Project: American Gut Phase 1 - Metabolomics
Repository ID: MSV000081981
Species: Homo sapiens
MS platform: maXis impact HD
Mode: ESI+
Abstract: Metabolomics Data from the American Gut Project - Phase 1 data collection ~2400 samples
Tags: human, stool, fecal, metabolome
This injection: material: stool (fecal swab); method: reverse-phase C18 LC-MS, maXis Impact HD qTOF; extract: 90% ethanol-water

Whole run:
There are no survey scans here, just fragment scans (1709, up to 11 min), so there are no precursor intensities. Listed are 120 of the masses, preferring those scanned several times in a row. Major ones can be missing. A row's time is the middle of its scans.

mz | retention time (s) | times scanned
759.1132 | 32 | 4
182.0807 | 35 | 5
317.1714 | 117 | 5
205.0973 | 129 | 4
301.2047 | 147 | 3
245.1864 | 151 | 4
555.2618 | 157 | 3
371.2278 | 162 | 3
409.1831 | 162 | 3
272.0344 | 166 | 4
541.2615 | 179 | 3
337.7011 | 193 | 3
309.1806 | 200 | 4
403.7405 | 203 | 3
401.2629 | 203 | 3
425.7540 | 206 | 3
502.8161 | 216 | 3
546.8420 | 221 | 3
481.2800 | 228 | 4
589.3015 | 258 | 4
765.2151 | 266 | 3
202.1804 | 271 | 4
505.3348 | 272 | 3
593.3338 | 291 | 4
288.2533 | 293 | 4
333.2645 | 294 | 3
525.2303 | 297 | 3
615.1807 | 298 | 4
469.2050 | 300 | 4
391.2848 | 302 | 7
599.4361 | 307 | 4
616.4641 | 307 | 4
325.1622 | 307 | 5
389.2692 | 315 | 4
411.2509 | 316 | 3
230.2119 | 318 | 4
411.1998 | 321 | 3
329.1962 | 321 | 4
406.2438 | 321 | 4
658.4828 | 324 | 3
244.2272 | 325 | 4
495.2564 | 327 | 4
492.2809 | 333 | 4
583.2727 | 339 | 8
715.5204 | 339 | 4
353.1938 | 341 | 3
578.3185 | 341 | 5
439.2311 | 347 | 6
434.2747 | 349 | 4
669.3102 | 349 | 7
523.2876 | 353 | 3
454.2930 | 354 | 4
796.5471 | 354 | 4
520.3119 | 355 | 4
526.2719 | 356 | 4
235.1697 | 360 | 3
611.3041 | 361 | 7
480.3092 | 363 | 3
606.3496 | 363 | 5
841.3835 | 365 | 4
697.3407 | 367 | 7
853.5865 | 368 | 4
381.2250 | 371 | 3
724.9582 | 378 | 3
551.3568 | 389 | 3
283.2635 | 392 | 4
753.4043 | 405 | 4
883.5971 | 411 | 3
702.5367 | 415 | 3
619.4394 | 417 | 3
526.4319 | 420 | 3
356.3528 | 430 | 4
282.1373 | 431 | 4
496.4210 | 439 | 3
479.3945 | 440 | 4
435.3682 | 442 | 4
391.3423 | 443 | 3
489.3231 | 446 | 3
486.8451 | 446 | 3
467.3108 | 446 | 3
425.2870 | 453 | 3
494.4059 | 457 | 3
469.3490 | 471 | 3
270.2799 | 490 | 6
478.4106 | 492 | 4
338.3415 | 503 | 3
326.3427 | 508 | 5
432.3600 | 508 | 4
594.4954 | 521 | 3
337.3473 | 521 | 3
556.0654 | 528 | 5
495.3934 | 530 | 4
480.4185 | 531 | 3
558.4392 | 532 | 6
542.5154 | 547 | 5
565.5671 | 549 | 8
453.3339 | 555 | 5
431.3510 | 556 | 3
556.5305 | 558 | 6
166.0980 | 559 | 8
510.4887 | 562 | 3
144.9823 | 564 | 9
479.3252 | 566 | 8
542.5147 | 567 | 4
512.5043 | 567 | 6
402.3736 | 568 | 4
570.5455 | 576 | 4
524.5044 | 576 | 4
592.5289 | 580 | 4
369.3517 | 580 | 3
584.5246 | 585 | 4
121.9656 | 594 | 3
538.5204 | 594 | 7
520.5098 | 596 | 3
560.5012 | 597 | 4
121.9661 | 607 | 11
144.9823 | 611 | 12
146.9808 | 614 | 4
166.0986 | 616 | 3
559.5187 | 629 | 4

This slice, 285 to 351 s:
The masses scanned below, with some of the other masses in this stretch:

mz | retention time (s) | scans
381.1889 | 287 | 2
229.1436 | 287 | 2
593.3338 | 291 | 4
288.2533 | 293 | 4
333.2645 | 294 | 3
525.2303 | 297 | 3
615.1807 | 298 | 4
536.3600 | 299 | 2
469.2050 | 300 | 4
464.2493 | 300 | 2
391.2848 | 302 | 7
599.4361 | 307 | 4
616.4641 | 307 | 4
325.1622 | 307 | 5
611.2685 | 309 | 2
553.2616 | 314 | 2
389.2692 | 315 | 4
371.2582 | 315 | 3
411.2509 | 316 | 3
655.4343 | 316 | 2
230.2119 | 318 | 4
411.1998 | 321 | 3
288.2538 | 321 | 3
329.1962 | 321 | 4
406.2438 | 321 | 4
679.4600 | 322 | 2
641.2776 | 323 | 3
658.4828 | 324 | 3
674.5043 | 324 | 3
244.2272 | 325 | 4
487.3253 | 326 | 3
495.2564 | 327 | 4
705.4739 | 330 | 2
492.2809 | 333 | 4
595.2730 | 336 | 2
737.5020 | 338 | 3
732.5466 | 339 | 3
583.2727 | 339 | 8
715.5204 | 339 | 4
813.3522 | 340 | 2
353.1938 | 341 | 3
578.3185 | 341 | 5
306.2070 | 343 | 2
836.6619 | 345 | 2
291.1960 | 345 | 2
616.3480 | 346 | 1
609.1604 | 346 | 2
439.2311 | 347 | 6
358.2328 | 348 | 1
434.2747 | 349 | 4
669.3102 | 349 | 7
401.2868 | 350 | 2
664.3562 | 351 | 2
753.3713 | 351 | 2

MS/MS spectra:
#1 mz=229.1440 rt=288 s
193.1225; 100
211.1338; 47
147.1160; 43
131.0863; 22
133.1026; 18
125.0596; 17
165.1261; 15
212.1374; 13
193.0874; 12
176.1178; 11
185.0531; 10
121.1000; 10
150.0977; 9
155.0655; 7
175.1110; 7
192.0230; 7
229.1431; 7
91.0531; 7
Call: C12H21O4+; most likely C12H20O4 as [M+H]+. No structure assigned.
Fragment ions: m/z 91.0531 C7H7+; m/z 121.1000 C9H13+; m/z 125.0596 C7H9O2+; m/z 147.1160 C11H15+; m/z 165.1261 C11H17O+ loss of CH2O2 + H2O; m/z 175.1110 C12H15O+ loss of 3 H2O; m/z 193.1225 C12H17O2+ loss of 2 H2O; m/z 229.1431 C12H21O4+ (precursor)

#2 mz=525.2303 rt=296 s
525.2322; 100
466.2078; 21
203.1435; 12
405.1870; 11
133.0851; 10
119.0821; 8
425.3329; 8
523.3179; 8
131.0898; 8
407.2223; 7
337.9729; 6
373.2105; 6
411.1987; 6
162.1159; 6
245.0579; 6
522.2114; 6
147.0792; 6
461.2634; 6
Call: Ion formula probably C24H38NaO11+.

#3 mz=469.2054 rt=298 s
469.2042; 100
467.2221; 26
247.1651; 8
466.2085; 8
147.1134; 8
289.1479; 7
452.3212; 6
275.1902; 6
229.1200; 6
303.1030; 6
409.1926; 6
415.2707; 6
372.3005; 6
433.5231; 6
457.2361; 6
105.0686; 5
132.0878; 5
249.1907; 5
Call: Ion formula probably C21H34NaO10+. This scan alone may not settle the call.

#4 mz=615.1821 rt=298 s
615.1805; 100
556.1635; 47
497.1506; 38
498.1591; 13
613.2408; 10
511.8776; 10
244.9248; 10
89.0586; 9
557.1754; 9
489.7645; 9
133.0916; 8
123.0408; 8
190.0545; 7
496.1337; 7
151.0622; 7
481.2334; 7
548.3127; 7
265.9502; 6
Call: Small ions: 89.0586 C4H9O2+. Commonly read as 89.0586 (polyethylene glycol unit), though other structures fit. Formula: undetermined. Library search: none.

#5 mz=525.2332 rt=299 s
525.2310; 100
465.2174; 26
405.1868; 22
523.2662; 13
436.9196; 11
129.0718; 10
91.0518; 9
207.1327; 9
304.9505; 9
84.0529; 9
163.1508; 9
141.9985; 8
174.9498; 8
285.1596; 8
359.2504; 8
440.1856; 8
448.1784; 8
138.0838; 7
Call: Ion formula probably C24H38NaO11+. This scan alone may not settle the call.

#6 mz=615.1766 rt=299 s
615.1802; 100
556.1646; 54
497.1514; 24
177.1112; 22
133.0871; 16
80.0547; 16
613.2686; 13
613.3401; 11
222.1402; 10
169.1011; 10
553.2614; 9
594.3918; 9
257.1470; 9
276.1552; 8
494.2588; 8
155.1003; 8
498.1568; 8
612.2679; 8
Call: Small ions: 169.1011 C13H13+. Formula: undetermined. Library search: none.

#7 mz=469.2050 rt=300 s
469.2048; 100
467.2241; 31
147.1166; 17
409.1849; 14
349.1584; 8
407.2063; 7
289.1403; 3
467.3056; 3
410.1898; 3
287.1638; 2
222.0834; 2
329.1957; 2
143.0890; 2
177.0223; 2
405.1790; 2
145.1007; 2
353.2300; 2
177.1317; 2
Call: Ion formula C21H34NaO10+; adduct and structure open. This scan alone may not settle the call.

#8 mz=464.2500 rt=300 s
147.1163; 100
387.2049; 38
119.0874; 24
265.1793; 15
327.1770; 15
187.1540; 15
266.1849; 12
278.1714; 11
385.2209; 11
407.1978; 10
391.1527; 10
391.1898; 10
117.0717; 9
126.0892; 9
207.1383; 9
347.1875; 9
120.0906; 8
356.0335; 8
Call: C21H38NO10+; most likely C21H34O10 as [M+NH4]+. No structure assigned. This scan alone may not settle the call.
Fragment ions: m/z 147.1163 C11H15+; m/z 207.1383 C13H19O2+; m/z 265.1793 C16H25O3+; m/z 385.2209 C20H33O7+ loss of CH5NO3

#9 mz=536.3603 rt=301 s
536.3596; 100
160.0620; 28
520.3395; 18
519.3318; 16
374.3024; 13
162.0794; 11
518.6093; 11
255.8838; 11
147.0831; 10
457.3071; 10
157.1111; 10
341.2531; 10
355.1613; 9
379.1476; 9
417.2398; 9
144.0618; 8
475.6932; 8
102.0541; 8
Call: Precursor loses NH3 to 519.3318. Small ions: 102.0541 C4H8NO2+. Formula: undetermined. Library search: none.

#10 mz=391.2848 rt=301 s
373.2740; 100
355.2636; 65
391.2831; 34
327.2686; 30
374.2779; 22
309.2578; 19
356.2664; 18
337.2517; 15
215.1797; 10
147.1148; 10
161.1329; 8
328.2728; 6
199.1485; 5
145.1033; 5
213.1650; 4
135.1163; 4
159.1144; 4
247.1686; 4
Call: [M+H]+ of C24H38O4; best candidate, uncertain: 12-Ketolithocholic acid, CC(CCC(=O)O)C1CCC2C3CCC4CC(O)CCC4(C)C3CC(=O)C12C. Class: Steroids and steroid derivatives.
Fragment ions: m/z 161.1329 C12H17+; m/z 199.1485 C15H19+; m/z 215.1797 C16H23+; m/z 309.2578 C23H33+; m/z 327.2686 C23H35O+ loss of CH2O2 + H2O; m/z 337.2517 C24H33O+ loss of 3 H2O; m/z 355.2636 C24H35O2+ loss of 2 H2O; m/z 373.2740 C24H37O3+ loss of H2O; m/z 391.2831 C24H39O4+ (precursor)
Candidates for C24H38O4 [M+H]+, with the chance of each: 12-Ketolithocholic acid, CC(CCC(=O)O)C1CCC2C3CCC4CC(O)CCC4(C)C3CC(=O)C12C, p=0.59; CC(CCC(=O)O)C1CCC2C3CCC4CCCCC4(C)C3C(=O)C(O)C12C, p=0.07; 3beta-Hydroxy-11-oxo-5beta-cholan-24-oic Acid, CC(CCC(=O)O)C1CCC2C3CCC4CC(O)CCC4(C)C3C(=O)CC12C, p=0.04; 3a,7k-chenodeoxy-cholic-acid, CC(CCC(=O)O)C1CCC2C3C(=O)CC4CC(O)CCC4(C)C3CCC12C, p=0.04; 7beta-Hydroxy-12-oxo-5beta-cholan-24-oic Acid, CC(CCC(=O)O)C1CCC2C3C(O)CC4CCCCC4(C)C3CC(=O)C12C, p=0.04; other, p=0.22

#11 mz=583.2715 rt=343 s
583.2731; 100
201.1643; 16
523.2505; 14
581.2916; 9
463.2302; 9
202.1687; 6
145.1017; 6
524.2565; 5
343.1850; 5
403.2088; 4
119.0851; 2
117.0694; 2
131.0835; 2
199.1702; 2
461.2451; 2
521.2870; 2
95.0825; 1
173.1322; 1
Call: Ion formula probably C27H44NaO12+. This scan alone may not settle the call.
Fragment ions: m/z 117.0694 C9H9+; m/z 119.0851 C9H11+; m/z 145.1017 C11H13+; m/z 173.1322 C13H17+; m/z 201.1643 C15H21+; m/z 403.2088 C21H32NaO6+; m/z 523.2505 C25H40NaO10+ loss of C2H4O2; m/z 583.2731 C27H44NaO12+ (precursor)

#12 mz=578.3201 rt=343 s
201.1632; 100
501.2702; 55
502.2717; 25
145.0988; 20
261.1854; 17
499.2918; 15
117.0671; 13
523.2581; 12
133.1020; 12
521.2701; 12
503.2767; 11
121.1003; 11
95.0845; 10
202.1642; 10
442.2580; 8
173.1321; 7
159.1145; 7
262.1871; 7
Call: Ion formula probably C27H48NO12+.
Fragment ions: m/z 95.0845 C7H11+; m/z 121.1003 C9H13+; m/z 173.1321 C13H17+; m/z 201.1632 C15H21+; m/z 261.1854 C17H25O2+; m/z 442.2580 C26H36NO5+; m/z 499.2918 C26H43O9+ loss of CH5NO3; m/z 501.2702 C25H41O10+ loss of C2H7NO2; m/z 523.2581 C23H41NO12+•

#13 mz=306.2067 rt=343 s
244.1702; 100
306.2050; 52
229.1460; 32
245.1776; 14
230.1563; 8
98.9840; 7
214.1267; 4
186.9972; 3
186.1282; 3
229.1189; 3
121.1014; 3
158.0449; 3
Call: C18H28NO3+; most likely C18H27NO3 as [M+H]+. No structure assigned.
Fragment ions: m/z 229.1460 C15H19NO+•; m/z 244.1702 C16H22NO+ loss of C2H6O2; m/z 245.1776 C16H23NO+•; m/z 306.2050 C18H28NO3+ (precursor)

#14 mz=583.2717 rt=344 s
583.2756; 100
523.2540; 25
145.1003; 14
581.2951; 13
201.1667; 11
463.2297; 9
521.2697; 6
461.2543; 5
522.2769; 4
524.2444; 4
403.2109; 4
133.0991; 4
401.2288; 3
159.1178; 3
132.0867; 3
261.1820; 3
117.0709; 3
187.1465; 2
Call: Ion formula probably C27H44NaO12+.
Fragment ions: m/z 145.1003 C11H13+; m/z 261.1820 C15H26NaO2+; m/z 401.2288 C22H34NaO5+; m/z 461.2543 C26H37O7+; m/z 521.2697 C26H42NaO9+ loss of CH2O3; m/z 522.2769 C26H43NaO9+•; m/z 523.2540 C27H39O10+; m/z 583.2756 C27H44NaO12+ (precursor)

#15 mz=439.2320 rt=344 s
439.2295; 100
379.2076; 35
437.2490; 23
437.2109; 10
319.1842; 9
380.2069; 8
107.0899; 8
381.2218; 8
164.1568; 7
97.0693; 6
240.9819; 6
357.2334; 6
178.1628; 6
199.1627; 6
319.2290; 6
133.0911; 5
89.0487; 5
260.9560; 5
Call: Ion formula probably C21H36NaO8+. This scan alone may not settle the call.

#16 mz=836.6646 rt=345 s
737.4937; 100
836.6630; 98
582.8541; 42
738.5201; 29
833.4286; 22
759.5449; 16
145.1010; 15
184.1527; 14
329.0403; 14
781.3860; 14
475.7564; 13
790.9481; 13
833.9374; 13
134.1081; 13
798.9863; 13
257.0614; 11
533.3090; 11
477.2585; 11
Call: Small ions: 145.1010 C11H13+. Formula: undetermined. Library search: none.

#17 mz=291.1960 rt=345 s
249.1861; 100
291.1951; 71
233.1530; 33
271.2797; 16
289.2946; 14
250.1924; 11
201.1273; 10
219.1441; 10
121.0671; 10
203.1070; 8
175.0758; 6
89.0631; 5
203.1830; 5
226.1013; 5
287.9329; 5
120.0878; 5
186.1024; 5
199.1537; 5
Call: C18H27O3+; most likely C18H26O3 as [M+H]+. No structure assigned.

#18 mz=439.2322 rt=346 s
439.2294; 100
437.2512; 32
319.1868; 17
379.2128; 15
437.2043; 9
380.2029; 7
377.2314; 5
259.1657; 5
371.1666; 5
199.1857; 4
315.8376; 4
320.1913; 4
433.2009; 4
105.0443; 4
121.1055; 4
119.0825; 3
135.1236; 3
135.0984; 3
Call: Ion formula probably C21H36NaO8+. This scan alone may not settle the call.

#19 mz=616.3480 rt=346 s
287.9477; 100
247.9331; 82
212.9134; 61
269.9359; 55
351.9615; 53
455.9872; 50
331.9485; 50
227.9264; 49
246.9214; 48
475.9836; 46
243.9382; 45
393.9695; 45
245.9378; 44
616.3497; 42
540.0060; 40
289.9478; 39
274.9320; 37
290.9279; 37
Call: Ion formula probably C27H55NO12P+. This scan alone may not settle the call. Some main peaks are unassigned, so the spectrum may be mixed.

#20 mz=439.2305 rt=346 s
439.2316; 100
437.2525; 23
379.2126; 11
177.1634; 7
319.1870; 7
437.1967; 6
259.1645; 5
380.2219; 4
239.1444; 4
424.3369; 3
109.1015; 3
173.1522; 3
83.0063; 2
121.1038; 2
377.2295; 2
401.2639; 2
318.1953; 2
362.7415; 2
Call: Ion formula probably C21H36NaO8+.

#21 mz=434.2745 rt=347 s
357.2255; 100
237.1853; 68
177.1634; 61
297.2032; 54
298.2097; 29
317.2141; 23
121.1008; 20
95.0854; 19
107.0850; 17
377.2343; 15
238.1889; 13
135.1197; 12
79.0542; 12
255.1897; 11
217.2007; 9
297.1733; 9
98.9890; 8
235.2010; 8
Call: Ion formula C21H40NO8+; adduct and structure open. This scan alone may not settle the call.
Fragment ions: m/z 79.0542 C6H7+; m/z 95.0854 C7H11+; m/z 107.0850 C8H11+; m/z 121.1008 C9H13+; m/z 177.1634 C13H21+; m/z 237.1853 C15H25O2+; m/z 357.2255 C19H33O6+ loss of C2H7NO2

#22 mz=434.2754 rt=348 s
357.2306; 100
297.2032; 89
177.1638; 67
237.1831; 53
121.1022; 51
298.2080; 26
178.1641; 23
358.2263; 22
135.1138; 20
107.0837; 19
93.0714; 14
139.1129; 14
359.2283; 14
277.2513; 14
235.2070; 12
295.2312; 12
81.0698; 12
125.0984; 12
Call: Ion formula probably C21H40NO8+. This scan alone may not settle the call.

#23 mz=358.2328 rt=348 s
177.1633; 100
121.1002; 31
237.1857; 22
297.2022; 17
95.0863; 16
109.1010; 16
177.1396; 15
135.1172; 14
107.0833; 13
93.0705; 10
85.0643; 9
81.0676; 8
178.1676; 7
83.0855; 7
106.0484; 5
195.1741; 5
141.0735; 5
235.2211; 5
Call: Small ions: 135.1172 C10H15+, 121.1002 C9H13+, 109.1010 C8H13+, 95.0863 C7H11+, 93.0705 C7H9+, 83.0855 C6H11+. Candidate ion formulas, none certain: C17H32N3O5+ 0.19. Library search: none.

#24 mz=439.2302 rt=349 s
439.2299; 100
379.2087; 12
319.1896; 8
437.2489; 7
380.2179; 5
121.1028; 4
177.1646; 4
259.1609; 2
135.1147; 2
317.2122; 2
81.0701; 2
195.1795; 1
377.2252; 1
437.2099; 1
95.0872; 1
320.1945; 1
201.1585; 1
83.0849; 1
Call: Ion formula probably C21H36NaO8+. This scan alone may not settle the call.
Fragment ions: m/z 81.0701 C6H9+; m/z 83.0849 C6H11+; m/z 317.2122 C20H29O3+; m/z 319.1896 C19H27O4+; m/z 379.2087 C19H32NaO6+ loss of C2H4O2; m/z 439.2299 C21H36NaO8+ (precursor)

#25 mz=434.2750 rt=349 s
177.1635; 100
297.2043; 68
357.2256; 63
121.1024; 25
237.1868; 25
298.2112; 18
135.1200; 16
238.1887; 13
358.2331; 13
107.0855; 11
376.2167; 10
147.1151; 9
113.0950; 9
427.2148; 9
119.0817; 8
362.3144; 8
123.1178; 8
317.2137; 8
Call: C21H40NO8+; most likely C21H36O8 as [M+NH4]+. No structure assigned. This scan alone may not settle the call.
Fragment ions: m/z 107.0855 C8H11+; m/z 113.0950 C7H13O+; m/z 177.1635 C13H21+; m/z 297.2043 C17H29O4+; m/z 357.2256 C19H33O6+ loss of C2H7NO2

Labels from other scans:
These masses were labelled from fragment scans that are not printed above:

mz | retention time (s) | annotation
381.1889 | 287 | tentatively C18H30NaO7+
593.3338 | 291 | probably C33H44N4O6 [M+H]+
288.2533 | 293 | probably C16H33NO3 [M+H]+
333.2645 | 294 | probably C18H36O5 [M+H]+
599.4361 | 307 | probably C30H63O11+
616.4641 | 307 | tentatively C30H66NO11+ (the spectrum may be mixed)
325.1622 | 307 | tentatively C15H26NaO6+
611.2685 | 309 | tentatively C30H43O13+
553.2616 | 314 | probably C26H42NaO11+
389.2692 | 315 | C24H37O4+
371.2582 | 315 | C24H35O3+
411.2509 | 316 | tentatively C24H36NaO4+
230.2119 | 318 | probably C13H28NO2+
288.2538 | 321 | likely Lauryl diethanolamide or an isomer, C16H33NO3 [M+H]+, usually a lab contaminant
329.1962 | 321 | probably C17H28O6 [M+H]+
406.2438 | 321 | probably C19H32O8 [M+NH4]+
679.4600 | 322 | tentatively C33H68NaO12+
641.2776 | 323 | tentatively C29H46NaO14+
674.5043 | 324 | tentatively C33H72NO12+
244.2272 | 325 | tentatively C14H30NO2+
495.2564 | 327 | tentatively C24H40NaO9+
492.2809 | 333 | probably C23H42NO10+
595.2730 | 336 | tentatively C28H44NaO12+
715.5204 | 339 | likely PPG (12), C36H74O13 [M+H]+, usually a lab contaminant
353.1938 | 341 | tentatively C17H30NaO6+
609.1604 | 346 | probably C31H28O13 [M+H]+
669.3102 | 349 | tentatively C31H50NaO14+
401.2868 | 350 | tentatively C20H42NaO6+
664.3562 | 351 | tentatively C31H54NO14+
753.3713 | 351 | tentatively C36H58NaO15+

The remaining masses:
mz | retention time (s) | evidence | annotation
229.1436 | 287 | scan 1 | probably C12H20O4 [M+H]+
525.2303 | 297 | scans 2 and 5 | tentatively C24H38NaO11+
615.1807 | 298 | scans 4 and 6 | unknown
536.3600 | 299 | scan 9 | unknown
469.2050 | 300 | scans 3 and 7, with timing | probably [M+Na]+ of the molecule that gives 464.2493 (C21H34O10)
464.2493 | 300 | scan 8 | probably C21H34O10 [M+NH4]+
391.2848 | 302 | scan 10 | tentatively 12-Ketolithocholic acid, C24H38O4 [M+H]+
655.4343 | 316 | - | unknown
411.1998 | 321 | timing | probably [M+Na]+ of the molecule that gives 406.2438 (C19H32O8)
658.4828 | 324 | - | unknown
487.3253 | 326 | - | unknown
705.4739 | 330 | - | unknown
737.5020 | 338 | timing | probably [M+Na]+ of the molecule that gives 715.5204 (likely PPG (12)), usually a lab contaminant
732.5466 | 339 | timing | probably [M+NH4]+ of the molecule that gives 715.5204 (likely PPG (12)), usually a lab contaminant
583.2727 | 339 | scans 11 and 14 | tentatively C27H44NaO12+
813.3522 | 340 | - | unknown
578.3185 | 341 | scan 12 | tentatively C27H48NO12+
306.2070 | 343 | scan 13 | probably C18H27NO3 [M+H]+
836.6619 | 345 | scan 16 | unknown
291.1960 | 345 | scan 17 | probably C18H26O3 [M+H]+
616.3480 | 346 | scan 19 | tentatively C27H55NO12P+ (the spectrum may be mixed)
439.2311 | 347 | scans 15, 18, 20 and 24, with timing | probably [M+Na]+ of the molecule that gives 434.2747 (C21H36O8)
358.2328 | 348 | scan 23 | unknown
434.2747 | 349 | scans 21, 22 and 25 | probably C21H36O8 [M+NH4]+

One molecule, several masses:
- At 300 s, 2 masses probably come from one molecule, C21H34O10: 464.2493 [M+NH4]+ and 469.2050 [M+Na]+.
- At 321 s, 2 masses probably come from one molecule, C19H32O8: 406.2438 [M+NH4]+ and 411.1998 [M+Na]+.
- At 339 s, 3 masses probably come from one molecule, likely PPG (12) (C36H74O13), usually a lab contaminant: 715.5204 [M+H]+, 737.5020 [M+Na]+ and 732.5466 [M+NH4]+.
- At 349 s, 2 masses probably come from one molecule, C21H36O8: 434.2747 [M+NH4]+ and 439.2311 [M+Na]+.